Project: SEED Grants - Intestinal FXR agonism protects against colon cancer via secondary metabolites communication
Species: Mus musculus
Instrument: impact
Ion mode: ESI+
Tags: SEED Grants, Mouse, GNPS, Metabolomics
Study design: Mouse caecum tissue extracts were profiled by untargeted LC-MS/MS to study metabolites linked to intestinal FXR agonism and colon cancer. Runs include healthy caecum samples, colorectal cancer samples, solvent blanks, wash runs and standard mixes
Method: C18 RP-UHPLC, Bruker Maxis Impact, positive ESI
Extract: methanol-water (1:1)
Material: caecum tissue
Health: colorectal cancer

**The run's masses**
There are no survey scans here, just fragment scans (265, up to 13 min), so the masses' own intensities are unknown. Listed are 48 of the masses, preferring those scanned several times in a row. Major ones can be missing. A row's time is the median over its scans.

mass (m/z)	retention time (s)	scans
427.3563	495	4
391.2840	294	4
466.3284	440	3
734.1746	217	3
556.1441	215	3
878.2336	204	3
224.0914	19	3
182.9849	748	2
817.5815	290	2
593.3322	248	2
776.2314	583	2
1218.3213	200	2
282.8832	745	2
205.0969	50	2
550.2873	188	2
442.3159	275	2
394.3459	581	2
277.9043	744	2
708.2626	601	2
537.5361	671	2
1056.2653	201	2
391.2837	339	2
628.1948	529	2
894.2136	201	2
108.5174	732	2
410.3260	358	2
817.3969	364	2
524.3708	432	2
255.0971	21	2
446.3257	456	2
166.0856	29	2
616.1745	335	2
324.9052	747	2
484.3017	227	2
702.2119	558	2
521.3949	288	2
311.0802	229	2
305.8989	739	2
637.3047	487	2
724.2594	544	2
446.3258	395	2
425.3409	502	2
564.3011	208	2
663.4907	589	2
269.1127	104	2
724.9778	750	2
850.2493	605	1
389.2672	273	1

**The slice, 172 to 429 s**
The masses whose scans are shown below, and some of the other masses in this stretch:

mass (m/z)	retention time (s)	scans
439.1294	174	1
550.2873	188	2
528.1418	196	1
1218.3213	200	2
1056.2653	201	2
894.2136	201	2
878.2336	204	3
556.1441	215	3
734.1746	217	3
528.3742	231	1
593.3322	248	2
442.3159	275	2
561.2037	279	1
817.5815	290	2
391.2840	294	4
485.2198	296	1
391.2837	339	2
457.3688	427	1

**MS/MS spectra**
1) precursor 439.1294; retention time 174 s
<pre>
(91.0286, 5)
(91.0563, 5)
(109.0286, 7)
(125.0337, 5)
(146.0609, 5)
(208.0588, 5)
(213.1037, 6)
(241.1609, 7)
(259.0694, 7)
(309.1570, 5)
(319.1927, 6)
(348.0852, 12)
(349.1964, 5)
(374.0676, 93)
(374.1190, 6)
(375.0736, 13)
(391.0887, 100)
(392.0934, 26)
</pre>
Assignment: Fragments with one fitting formula: 125.0337 C5H5N2O2+, 109.0286 C6H5O2+, 91.0286 C5H3N2+.

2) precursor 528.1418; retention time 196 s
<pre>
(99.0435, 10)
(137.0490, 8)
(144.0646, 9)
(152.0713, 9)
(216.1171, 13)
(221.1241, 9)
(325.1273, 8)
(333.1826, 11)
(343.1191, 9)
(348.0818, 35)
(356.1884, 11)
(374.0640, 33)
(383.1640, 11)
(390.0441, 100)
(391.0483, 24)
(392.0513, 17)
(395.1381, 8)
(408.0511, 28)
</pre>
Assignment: Fragments with one fitting formula: 144.0646 C6H10NO3+, 99.0435 C5H7O2+.

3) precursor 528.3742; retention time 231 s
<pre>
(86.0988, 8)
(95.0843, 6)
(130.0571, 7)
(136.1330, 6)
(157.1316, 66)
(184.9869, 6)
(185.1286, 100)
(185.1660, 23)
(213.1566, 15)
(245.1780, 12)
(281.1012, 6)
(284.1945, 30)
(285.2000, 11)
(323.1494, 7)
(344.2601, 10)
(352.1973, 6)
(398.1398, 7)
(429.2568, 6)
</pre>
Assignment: Tentative composition C26H50N5O6+.
Peaks:
- m/z 185.1286 C9H17N2O2+
- m/z 95.0843 C7H11+
Ranked candidates for C26H49N5O6 [M+H]+:
- CC(C)CC(N)C(=O)NC(C(=O)NC(C)C(=O)NC(CC(C)C)C(=O)NC(CC(C)C)C(=O)O)C(C)C 15%
- other 85%

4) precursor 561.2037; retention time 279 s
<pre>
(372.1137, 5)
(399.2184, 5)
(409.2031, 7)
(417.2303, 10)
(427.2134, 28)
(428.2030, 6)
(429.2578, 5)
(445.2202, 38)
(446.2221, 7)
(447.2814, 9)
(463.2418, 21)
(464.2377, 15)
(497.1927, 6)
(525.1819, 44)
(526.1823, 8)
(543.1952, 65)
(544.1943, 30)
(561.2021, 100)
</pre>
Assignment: Mass differences fit 2 H2O to 525.1819.

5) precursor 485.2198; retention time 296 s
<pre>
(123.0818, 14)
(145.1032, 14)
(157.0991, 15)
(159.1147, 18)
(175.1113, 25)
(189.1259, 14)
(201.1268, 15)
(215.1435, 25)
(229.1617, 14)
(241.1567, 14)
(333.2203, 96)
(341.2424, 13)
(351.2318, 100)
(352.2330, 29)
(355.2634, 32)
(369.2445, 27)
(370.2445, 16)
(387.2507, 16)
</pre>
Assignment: Ion C24H37O8S+, likely [M+H]+ of C24H36O8S; structure open.

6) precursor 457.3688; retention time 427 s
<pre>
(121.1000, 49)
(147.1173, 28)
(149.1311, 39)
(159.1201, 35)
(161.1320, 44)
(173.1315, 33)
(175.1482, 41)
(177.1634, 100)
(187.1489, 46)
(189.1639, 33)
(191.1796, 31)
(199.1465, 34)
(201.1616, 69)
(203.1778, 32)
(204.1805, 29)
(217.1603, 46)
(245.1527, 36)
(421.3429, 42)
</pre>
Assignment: Ion C30H49O3+, likely [M+H]+ of C30H48O3; structure open.
Peaks:
- m/z 245.1527 C16H21O2+
- m/z 203.1778 C15H23+
- m/z 199.1465 C15H19+
- m/z 191.1796 C14H23+
- m/z 189.1639 C14H21+
- m/z 177.1634 C13H21+
- m/z 175.1482 C13H19+
- m/z 173.1315 C13H17+
- m/z 161.1320 C12H17+
- m/z 149.1311 C11H17+
- m/z 147.1173 C11H15+
- m/z 121.1000 C9H13+

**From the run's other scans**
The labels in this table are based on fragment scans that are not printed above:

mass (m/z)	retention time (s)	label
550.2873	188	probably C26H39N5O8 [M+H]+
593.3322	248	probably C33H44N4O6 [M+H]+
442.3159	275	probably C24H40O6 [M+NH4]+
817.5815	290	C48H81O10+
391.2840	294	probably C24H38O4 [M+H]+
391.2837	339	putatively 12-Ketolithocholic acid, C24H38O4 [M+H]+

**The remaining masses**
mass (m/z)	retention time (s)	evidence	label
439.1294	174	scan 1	unknown
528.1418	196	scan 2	unknown
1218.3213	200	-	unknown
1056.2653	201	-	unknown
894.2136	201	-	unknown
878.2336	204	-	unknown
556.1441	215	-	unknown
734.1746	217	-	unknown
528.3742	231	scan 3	tentatively C26H50N5O6+
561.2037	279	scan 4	unknown
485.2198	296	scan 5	probably C24H36O8S [M+H]+
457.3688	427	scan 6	probably C30H48O3 [M+H]+